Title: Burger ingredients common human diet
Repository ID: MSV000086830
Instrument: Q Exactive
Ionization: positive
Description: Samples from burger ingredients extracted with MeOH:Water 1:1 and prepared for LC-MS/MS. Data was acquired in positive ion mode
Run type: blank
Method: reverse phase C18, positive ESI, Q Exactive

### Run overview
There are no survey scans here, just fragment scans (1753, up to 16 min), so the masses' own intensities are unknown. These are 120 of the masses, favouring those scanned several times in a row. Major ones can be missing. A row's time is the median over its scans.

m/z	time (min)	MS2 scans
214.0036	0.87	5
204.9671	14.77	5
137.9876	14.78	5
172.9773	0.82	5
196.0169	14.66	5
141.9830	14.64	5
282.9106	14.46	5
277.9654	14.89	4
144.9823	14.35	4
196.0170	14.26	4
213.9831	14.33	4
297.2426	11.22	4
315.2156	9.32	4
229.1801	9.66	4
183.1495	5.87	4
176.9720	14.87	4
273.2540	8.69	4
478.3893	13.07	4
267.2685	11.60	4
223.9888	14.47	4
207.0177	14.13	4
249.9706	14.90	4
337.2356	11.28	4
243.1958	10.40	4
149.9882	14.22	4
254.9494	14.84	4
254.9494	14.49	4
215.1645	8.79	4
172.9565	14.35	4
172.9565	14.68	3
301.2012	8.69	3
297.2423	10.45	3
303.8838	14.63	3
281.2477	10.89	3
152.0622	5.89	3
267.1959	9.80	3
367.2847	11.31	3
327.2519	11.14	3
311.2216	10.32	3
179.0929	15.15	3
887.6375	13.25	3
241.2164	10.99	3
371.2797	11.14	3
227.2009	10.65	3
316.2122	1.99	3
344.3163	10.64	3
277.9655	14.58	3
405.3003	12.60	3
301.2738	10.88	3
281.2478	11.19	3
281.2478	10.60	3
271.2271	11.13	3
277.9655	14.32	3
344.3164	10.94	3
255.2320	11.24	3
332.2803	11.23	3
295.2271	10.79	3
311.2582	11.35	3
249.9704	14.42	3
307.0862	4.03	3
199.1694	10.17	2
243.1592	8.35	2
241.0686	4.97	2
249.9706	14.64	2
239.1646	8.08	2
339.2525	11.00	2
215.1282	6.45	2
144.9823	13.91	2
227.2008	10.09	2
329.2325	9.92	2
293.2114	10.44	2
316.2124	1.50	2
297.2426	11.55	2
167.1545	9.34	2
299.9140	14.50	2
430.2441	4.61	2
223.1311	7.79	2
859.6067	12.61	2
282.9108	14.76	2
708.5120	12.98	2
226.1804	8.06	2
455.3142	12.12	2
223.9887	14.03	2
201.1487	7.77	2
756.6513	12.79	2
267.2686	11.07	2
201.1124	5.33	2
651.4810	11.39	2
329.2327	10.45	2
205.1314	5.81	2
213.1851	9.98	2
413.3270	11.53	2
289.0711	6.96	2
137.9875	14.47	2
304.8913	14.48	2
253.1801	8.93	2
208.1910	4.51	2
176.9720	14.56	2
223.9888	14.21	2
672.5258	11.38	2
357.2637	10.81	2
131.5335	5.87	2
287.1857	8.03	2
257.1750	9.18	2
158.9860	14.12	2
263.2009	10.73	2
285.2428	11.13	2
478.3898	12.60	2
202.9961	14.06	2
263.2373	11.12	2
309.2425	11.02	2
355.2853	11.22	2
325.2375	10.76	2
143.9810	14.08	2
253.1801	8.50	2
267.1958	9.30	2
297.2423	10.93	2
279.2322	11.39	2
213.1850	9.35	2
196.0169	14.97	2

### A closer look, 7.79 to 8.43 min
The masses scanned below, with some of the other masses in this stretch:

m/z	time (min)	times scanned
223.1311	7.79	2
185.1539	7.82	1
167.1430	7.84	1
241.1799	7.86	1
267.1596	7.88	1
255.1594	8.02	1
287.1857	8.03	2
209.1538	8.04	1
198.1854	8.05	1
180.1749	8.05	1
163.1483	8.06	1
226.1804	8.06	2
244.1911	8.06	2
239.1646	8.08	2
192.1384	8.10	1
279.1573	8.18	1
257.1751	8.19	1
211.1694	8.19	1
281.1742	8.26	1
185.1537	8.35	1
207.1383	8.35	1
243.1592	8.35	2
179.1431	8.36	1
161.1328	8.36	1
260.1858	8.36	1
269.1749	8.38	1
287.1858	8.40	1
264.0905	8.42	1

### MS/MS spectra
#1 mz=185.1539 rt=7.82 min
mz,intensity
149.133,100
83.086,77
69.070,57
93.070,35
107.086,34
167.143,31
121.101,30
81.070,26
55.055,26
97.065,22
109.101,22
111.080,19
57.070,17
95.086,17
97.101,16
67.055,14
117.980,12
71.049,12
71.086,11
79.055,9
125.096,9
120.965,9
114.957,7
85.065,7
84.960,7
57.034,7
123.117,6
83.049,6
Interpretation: [M+H]+ of C11H20O2; probably delta-Undecalactone, CCCCCCC1CCCC(=O)O1 or a near isomer.
Assigned peaks:
55.055: C4H7+
57.034: C3H5O+
57.070: C4H9+
67.055: C5H7+
69.070: C5H9+
71.049: C4H7O+
71.086: C5H11+
79.055: C6H7+
81.070: C6H9+
83.049: C5H7O+
83.086: C6H11+
85.065: C5H9O+
93.070: C7H9+
95.086: C7H11+
97.065: C6H9O+
97.101: C7H13+
107.086: C8H11+
109.101: C8H13+
111.080: C7H11O+
123.117: C9H15+
125.096: C8H13O+
149.133: C11H17+
167.143: C11H19O+
Structure candidates, most likely first:
delta-Undecalactone, CCCCCCC1CCCC(=O)O1 as [M+H]+ (31%)
11-hydroxyundecanoic acid, O=C(O)CCCCCCCCCCO as [M+H-H2O]+ (6%)
CCCCCCC1(C)CCC(=O)O1 as [M+H]+ (4%)
other (59%)

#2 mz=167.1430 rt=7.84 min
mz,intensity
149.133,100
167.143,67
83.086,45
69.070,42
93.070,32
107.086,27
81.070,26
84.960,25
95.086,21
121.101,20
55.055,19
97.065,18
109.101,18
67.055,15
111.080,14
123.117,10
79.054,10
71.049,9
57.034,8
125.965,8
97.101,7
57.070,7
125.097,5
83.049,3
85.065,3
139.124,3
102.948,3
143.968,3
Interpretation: Comes out with scan 1, and the two masses fit one molecule, C11H20O2, as [M+H]+ there and [M+H-H2O]+ here. The ion is then C11H19O+.
Assigned peaks:
55.055: C4H7+
57.034: C3H5O+
57.070: C4H9+
67.055: C5H7+
69.070: C5H9+
71.049: C4H7O+
79.054: C6H7+
81.070: C6H9+
83.049: C5H7O+
83.086: C6H11+
85.065: C5H9O+
93.070: C7H9+
95.086: C7H11+
97.065: C6H9O+
97.101: C7H13+
107.086: C8H11+
109.101: C8H13+
111.080: C7H11O+
123.117: C9H15+
125.097: C8H13O+
149.133: C11H17+
167.143: C11H19O+ precursor

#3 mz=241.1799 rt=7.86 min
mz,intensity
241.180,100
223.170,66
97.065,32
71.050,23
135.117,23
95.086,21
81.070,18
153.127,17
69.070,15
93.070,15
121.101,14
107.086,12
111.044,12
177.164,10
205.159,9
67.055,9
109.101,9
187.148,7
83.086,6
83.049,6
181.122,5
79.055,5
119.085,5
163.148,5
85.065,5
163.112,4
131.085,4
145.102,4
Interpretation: Level 3: related to the [M+H-H2O]+ ion of 10-Hydroxydecanoic acid, O=C(O)CCCCCCCCCO, with +C4H6O (+70.0419 Da). Ion formula C14H25O3+. The formula is firmer than the structure.
Assigned peaks:
67.055: C5H7+
69.070: C5H9+
71.050: C4H7O+
79.055: C6H7+
81.070: C6H9+
83.049: C5H7O+
83.086: C6H11+
85.065: C5H9O+
93.070: C7H9+
95.086: C7H11+
97.065: C6H9O+
107.086: C8H11+
109.101: C8H13+
135.117: C10H15+
153.127: C10H17O+
163.112: C11H15O+
181.122: C11H17O2+
205.159: C14H21O+
223.170: C14H23O2+
241.180: C14H25O3+ precursor

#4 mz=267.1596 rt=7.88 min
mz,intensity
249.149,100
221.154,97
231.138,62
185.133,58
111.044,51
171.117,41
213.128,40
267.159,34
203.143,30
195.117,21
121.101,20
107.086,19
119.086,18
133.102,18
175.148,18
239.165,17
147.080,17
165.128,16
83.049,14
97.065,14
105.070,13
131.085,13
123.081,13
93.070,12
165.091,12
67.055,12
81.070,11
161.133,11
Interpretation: The ion is C15H23O4+.
Assigned peaks:
67.055: C5H7+
81.070: C6H9+
83.049: C5H7O+
93.070: C7H9+
97.065: C6H9O+
105.070: C8H9+
107.086: C8H11+
111.044: C6H7O2+
119.086: C9H11+
123.081: C8H11O+
131.085: C10H11+
133.102: C10H13+
147.080: C10H11O+
161.133: C12H17+
165.091: C10H13O2+
165.128: C11H17O+
171.117: C13H15+
175.148: C13H19+
185.133: C14H17+
195.117: C15H15+
203.143: C14H19O+
213.128: C15H17O+
221.154: C14H21O2+
231.138: C15H19O2+
239.165: C14H23O3+
249.149: C15H21O3+
267.159: C15H23O4+ precursor

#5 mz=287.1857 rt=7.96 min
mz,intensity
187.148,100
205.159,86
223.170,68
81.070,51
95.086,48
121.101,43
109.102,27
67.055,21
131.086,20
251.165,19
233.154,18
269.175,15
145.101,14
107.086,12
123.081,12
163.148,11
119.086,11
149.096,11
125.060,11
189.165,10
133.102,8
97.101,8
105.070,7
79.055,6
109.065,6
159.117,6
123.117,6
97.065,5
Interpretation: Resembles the [M+H]+ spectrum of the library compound (O=C(O)CCCCCCCCCCC(=O)CCCCC(=O)O, m/z 315.2166); the precursor differs by -C2H4. That gives C15H26O5 ([M+H]+). The link is tentative.
Assigned peaks:
67.055: C5H7+
79.055: C6H7+
81.070: C6H9+
95.086: C7H11+
97.065: C6H9O+
97.101: C7H13+
105.070: C8H9+
107.086: C8H11+
109.065: C7H9O+
109.102: C8H13+
119.086: C9H11+
123.081: C8H11O+
123.117: C9H15+
131.086: C10H11+
133.102: C10H13+
145.101: C11H13+
149.096: C10H13O+
159.117: C12H15+
187.148: C14H19+
189.165: C14H21+
205.159: C14H21O+
223.170: C14H23O2+
233.154: C15H21O2+
251.165: C15H23O3+
269.175: C15H25O4+

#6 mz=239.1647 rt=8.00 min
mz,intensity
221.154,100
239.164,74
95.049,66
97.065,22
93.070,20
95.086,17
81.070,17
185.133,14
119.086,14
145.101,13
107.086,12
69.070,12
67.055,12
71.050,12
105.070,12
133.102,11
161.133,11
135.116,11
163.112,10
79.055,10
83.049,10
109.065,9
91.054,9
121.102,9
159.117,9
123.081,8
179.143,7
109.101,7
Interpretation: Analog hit: FA 18:2;O3 | [M+H-2H2O]+ | delta -54.0470 | -C4H6. That gives C14H23O3+. The scaffold is a hypothesis.
Assigned peaks:
67.055: C5H7+
69.070: C5H9+
71.050: C4H7O+
79.055: C6H7+
81.070: C6H9+
83.049: C5H7O+
91.054: C7H7+
93.070: C7H9+
95.049: C6H7O+
95.086: C7H11+
97.065: C6H9O+
105.070: C8H9+
107.086: C8H11+
109.065: C7H9O+
109.101: C8H13+
119.086: C9H11+
123.081: C8H11O+
133.102: C10H13+
135.116: C10H15+
145.101: C11H13+
159.117: C12H15+
161.133: C12H17+
163.112: C11H15O+
185.133: C14H17+
221.154: C14H21O2+
239.164: C14H23O3+ precursor

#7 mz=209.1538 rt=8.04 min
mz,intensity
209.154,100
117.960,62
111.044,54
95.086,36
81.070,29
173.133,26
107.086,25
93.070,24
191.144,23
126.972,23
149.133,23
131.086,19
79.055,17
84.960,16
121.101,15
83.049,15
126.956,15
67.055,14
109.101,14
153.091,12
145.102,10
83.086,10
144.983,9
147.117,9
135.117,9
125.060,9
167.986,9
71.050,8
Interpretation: The ion is C13H21O2+.
Assigned peaks:
67.055: C5H7+
71.050: C4H7O+
79.055: C6H7+
81.070: C6H9+
83.049: C5H7O+
83.086: C6H11+
93.070: C7H9+
95.086: C7H11+
107.086: C8H11+
109.101: C8H13+
111.044: C6H7O2+
125.060: C7H9O2+
131.086: C10H11+
135.117: C10H15+
145.102: C11H13+
147.117: C11H15+
149.133: C11H17+
153.091: C9H13O2+
173.133: C13H17+
191.144: C13H19O+
209.154: C13H21O2+ precursor

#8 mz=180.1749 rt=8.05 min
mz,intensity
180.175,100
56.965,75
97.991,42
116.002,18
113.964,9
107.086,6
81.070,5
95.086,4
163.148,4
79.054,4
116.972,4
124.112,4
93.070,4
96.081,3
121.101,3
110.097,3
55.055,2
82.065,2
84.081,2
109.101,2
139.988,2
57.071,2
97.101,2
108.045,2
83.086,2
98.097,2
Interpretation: The ion is C12H22N+. This ion alone may not settle the call. Much of the strong signal is not assigned to this ion.

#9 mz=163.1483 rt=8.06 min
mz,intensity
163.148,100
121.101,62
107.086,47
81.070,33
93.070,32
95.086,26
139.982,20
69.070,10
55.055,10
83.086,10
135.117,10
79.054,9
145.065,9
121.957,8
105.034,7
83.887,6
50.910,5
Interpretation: The ion is C12H19+. May be an in-source fragment.
Assigned peaks:
55.055: C4H7+
69.070: C5H9+
79.054: C6H7+
81.070: C6H9+
83.086: C6H11+
93.070: C7H9+
95.086: C7H11+
107.086: C8H11+
135.117: C10H15+
163.148: C12H19+ precursor

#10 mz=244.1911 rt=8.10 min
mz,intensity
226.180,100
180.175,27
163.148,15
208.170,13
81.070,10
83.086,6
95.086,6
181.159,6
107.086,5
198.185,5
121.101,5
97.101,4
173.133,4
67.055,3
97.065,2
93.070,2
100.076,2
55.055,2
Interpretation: Ion C13H26NO3+, likely [M+H]+ of C13H25NO3; structure open. Likely class: Fatty Acyls.
Assigned peaks:
81.070: C6H9+
83.086: C6H11+
95.086: C7H11+
97.101: C7H13+
107.086: C8H11+
163.148: C12H19+
173.133: C13H17+
180.175: C12H22N+
181.159: C12H21O+
198.185: C12H24NO+
208.170: C13H22NO+
226.180: C13H24NO2+
Structure candidates for C13H25NO3 [M+H]+, most likely first:
13-amino-13-oxotridecanoic acid, NC(=O)CCCCCCCCCCCC(=O)O (in silico) (21%)
other (79%)

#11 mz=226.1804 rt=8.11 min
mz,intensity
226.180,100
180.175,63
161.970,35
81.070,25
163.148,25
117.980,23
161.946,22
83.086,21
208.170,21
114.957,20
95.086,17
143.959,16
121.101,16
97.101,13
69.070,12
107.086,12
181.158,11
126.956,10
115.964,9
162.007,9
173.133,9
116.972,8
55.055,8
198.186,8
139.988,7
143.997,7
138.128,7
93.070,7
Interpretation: Elutes with scan 10, and the two masses fit one molecule, C13H25NO3, as [M+H]+ there and [M+H-H2O]+ here. The ion is then C13H24NO2+.
Assigned peaks:
55.055: C4H7+
69.070: C5H9+
81.070: C6H9+
83.086: C6H11+
93.070: C7H9+
95.086: C7H11+
97.101: C7H13+
107.086: C8H11+
138.128: C9H16N+
163.148: C12H19+
173.133: C13H17+
180.175: C12H22N+
181.158: C12H21O+
198.186: C12H24NO+
208.170: C13H22NO+
226.180: C13H24NO2+ precursor
Structure candidates, most likely first:
13-amino-13-oxotridecanoic acid, NC(=O)CCCCCCCCCCCC(=O)O as [M+H-H2O]+ (in silico) (9%)
azacyclotetradecane-2,14-dione, O=C1CCCCCCCCCCCC(=O)N1 as [M+H]+ (5%)
other (86%)

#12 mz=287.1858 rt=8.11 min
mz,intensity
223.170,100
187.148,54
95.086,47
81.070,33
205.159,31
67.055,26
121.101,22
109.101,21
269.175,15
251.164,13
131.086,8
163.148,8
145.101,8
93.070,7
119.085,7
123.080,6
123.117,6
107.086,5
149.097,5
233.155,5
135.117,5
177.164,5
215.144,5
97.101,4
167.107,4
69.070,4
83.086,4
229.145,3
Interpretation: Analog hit: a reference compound | O=C(O)CCCCCCCCCCC(=O)CCCCC(=O)O | [M+H]+ | delta -28.0313 | -C2H4. So [M+H]+ of C15H26O5. Most simply C2H4 fewer (chain two carbons shorter), position undetermined. The link is tentative.
Assigned peaks:
67.055: C5H7+
69.070: C5H9+
81.070: C6H9+
83.086: C6H11+
93.070: C7H9+
95.086: C7H11+
97.101: C7H13+
107.086: C8H11+
109.101: C8H13+
119.085: C9H11+
123.080: C8H11O+
123.117: C9H15+
131.086: C10H11+
135.117: C10H15+
145.101: C11H13+
149.097: C10H13O+
167.107: C10H15O2+
187.148: C14H19+
205.159: C14H21O+
223.170: C14H23O2+
251.164: C15H23O3+
269.175: C15H25O4+

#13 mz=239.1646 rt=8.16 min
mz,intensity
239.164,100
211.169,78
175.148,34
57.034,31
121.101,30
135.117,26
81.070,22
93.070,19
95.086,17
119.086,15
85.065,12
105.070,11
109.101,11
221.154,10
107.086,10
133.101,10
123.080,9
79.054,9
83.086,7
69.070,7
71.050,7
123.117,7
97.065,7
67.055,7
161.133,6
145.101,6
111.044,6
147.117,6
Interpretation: The ion is C14H23O3+. May be an in-source fragment.
Assigned peaks:
57.034: C3H5O+
67.055: C5H7+
69.070: C5H9+
71.050: C4H7O+
79.054: C6H7+
81.070: C6H9+
83.086: C6H11+
85.065: C5H9O+
93.070: C7H9+
95.086: C7H11+
97.065: C6H9O+
105.070: C8H9+
107.086: C8H11+
109.101: C8H13+
111.044: C6H7O2+
119.086: C9H11+
123.080: C8H11O+
123.117: C9H15+
133.101: C10H13+
135.117: C10H15+
145.101: C11H13+
147.117: C11H15+
161.133: C12H17+
175.148: C13H19+
211.169: C13H23O2+
221.154: C14H21O2+
239.164: C14H23O3+ precursor

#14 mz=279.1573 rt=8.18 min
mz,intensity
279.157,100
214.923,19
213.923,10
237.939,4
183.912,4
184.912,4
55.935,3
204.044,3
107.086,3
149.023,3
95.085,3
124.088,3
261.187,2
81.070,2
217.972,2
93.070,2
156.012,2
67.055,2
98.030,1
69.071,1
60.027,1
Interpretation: The ion is C14H24NaO4+. This ion alone may not settle the call.

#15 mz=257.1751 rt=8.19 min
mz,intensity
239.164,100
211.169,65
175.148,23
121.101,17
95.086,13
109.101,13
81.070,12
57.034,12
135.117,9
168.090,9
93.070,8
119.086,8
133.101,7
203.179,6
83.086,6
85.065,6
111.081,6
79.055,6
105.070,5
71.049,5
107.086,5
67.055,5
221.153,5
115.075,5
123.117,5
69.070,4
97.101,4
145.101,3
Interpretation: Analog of 3,4-Dimethyl-5-pentyl-2-furanpropanoic acid (CCCCCc1oc(CCC(=O)O)c(C)c1C); mass difference +18.0106, +H2O. That gives C14H25O4+. Treat the relationship as a lead only.
Assigned peaks:
57.034: C3H5O+
67.055: C5H7+
69.070: C5H9+
79.055: C6H7+
81.070: C6H9+
85.065: C5H9O+
93.070: C7H9+
95.086: C7H11+
105.070: C8H9+
107.086: C8H11+
109.101: C8H13+
111.081: C7H11O+
119.086: C9H11+
123.117: C9H15+
133.101: C10H13+
175.148: C13H19+
211.169: C13H23O2+
221.153: C14H21O2+
239.164: C14H23O3+

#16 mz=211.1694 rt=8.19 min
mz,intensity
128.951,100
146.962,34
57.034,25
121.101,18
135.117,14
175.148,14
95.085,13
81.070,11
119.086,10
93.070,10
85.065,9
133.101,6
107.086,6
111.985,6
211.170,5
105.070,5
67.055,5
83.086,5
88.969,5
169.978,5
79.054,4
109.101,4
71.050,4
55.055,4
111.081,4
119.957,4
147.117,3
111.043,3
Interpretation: Tentative composition C13H23O2+. Much of the strong signal is not assigned to this ion.

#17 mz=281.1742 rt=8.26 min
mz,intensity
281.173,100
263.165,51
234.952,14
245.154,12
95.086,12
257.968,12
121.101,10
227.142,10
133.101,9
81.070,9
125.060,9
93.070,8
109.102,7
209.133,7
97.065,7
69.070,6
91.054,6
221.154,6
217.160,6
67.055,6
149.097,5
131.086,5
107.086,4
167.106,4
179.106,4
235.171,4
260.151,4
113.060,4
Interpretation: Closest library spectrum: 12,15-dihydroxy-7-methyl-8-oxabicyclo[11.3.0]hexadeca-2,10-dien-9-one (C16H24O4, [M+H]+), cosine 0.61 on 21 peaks; too weak to name it. Ranked ion formulas (unconfirmed): C16H25O4+ 0.86. If right, neutral C16H24O4, [M+H]+. If C16H25O4+: fragment formulas: 263.165 C16H23O3+, 245.154 C16H21O2+, 221.154 C14H21O2+, 217.160 C15H21O+, 209.133 C16H17+, 179.106 C11H15O2+, 167.106 C10H15O2+, 149.097 C10H13O+, 133.101 C10H13+, 131.086 C10H11+, 125.060 C7H9O2+, 113.060 C6H9O2+, 109.102 C8H13+, 107.086 C8H11+, 97.065 C6H9O+, 95.086 C7H11+, 93.070 C7H9+, 91.054 C7H7+, 81.070 C6H9+, 69.070 C5H9+, 67.055 C5H7+. Precursor loses H2O to 263.165, 2 H2O to 245.154, 3 H2O to 227.142, C2H4O2 to 221.154.

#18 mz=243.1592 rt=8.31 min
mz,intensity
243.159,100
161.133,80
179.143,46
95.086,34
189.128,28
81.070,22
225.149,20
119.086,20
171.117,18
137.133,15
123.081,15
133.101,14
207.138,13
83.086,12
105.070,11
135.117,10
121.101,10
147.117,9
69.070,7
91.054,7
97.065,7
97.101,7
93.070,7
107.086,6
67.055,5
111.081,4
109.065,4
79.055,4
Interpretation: The ion is C13H23O4+. Likely class: Fatty Acyls.
Assigned peaks:
67.055: C5H7+
69.070: C5H9+
79.055: C6H7+
81.070: C6H9+
83.086: C6H11+
91.054: C7H7+
93.070: C7H9+
95.086: C7H11+
97.065: C6H9O+
97.101: C7H13+
105.070: C8H9+
107.086: C8H11+
109.065: C7H9O+
111.081: C7H11O+
119.086: C9H11+
123.081: C8H11O+
133.101: C10H13+
135.117: C10H15+
137.133: C10H17+
147.117: C11H15+
161.133: C12H17+
171.117: C13H15+
179.143: C12H19O+
189.128: C13H17O+
207.138: C13H19O2+
225.149: C13H21O3+
243.159: C13H23O4+ precursor

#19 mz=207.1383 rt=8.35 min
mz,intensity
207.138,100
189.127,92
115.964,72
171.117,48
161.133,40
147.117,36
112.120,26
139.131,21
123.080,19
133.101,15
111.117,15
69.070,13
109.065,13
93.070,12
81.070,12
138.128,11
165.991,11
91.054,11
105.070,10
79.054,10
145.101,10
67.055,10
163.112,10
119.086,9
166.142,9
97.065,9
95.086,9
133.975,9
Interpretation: The ion is C13H19O2+. May be an in-source fragment.
Assigned peaks:
67.055: C5H7+
69.070: C5H9+
79.054: C6H7+
81.070: C6H9+
91.054: C7H7+
93.070: C7H9+
95.086: C7H11+
97.065: C6H9O+
105.070: C8H9+
109.065: C7H9O+
111.117: C8H15+
119.086: C9H11+
123.080: C8H11O+
133.101: C10H13+
145.101: C11H13+
147.117: C11H15+
161.133: C12H17+
163.112: C11H15O+
171.117: C13H15+
189.127: C13H17O+
207.138: C13H19O2+ precursor

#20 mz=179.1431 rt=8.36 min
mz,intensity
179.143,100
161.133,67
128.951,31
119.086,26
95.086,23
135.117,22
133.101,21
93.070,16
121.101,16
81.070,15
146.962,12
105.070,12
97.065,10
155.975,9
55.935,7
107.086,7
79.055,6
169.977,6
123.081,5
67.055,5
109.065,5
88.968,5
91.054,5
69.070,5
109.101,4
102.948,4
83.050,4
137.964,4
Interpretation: The ion is C12H19O+.
Assigned peaks:
67.055: C5H7+
69.070: C5H9+
79.055: C6H7+
81.070: C6H9+
83.050: C5H7O+
91.054: C7H7+
93.070: C7H9+
95.086: C7H11+
97.065: C6H9O+
105.070: C8H9+
107.086: C8H11+
109.065: C7H9O+
109.101: C8H13+
119.086: C9H11+
123.081: C8H11O+
133.101: C10H13+
135.117: C10H15+
161.133: C12H17+
179.143: C12H19O+ precursor

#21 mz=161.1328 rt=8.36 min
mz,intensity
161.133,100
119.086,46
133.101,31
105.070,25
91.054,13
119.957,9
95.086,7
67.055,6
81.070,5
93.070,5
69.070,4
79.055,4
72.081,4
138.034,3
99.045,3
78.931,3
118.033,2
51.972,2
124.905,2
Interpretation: The ion is C12H17+.
Assigned peaks:
67.055: C5H7+
69.070: C5H9+
79.055: C6H7+
81.070: C6H9+
91.054: C7H7+
93.070: C7H9+
95.086: C7H11+
105.070: C8H9+
119.086: C9H11+
133.101: C10H13+
161.133: C12H17+ precursor

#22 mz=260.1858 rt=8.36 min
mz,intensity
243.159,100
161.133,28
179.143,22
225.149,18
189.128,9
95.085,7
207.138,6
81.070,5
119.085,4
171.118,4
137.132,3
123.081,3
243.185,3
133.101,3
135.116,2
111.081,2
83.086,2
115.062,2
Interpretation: The ion is C13H26NO4+.
Assigned peaks:
81.070: C6H9+
95.085: C7H11+
119.085: C9H11+
161.133: C12H17+
179.143: C12H19O+
189.128: C13H17O+
207.138: C13H19O2+
225.149: C13H21O3+
243.159: C13H23O4+

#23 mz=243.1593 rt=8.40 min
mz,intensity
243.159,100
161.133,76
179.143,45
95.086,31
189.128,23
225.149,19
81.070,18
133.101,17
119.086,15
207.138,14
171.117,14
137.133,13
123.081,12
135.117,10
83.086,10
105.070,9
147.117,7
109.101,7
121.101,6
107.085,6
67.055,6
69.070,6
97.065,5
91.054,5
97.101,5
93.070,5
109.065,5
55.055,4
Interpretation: The ion is C13H23O4+. Likely class: Fatty Acyls.
Assigned peaks:
55.055: C4H7+
67.055: C5H7+
69.070: C5H9+
81.070: C6H9+
83.086: C6H11+
91.054: C7H7+
93.070: C7H9+
95.086: C7H11+
97.065: C6H9O+
97.101: C7H13+
105.070: C8H9+
107.085: C8H11+
109.065: C7H9O+
109.101: C8H13+
119.086: C9H11+
123.081: C8H11O+
133.101: C10H13+
135.117: C10H15+
137.133: C10H17+
147.117: C11H15+
161.133: C12H17+
171.117: C13H15+
179.143: C12H19O+
189.128: C13H17O+
207.138: C13H19O2+
225.149: C13H21O3+
243.159: C13H23O4+ precursor

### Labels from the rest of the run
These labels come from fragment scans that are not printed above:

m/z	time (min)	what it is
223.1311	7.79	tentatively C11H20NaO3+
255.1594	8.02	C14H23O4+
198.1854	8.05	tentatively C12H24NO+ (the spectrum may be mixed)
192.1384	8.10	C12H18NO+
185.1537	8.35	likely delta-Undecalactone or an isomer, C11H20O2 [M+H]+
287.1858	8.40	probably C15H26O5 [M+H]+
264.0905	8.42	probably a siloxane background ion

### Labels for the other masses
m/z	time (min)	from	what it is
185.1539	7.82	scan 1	likely delta-Undecalactone or an isomer, C11H20O2 [M+H]+
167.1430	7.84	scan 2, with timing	probably [M+H-H2O]+ of the molecule that gives 185.1539 (likely delta-Undecalactone or an isomer)
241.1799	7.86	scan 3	C14H25O3+
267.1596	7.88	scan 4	C15H23O4+
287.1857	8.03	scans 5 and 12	probably C15H26O5 [M+H]+
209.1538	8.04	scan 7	C13H21O2+
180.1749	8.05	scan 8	probably C12H22N+ (the spectrum may be mixed)
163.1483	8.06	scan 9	C12H19+
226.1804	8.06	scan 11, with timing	probably [M+H-H2O]+ of the molecule that gives 244.1911 (C13H25NO3)
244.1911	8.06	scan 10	probably C13H25NO3 [M+H]+
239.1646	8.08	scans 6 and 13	C14H23O3+
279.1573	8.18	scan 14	probably C14H24NaO4+
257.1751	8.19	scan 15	C14H25O4+
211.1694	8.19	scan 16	tentatively C13H23O2+ (the spectrum may be mixed)
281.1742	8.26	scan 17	unknown
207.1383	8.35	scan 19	C13H19O2+
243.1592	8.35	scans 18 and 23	C13H23O4+
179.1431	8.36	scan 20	C12H19O+
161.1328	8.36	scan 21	C12H17+
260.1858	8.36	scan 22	C13H26NO4+
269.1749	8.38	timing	probably [M+H-H2O]+ of the molecule that gives 287.1858 (C15H26O5)

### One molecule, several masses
- At 7.82 min, 2 masses probably come from one molecule, likely delta-Undecalactone or an isomer (C11H20O2): 185.1539 [M+H]+ and 167.1430 [M+H-H2O]+.
- At 8.06 min, 2 masses probably come from one molecule, C13H25NO3: 244.1911 [M+H]+ and 226.1804 [M+H-H2O]+.
- At 8.40 min, 2 masses probably come from one molecule, C15H26O5: 287.1858 [M+H]+ and 269.1749 [M+H-H2O]+.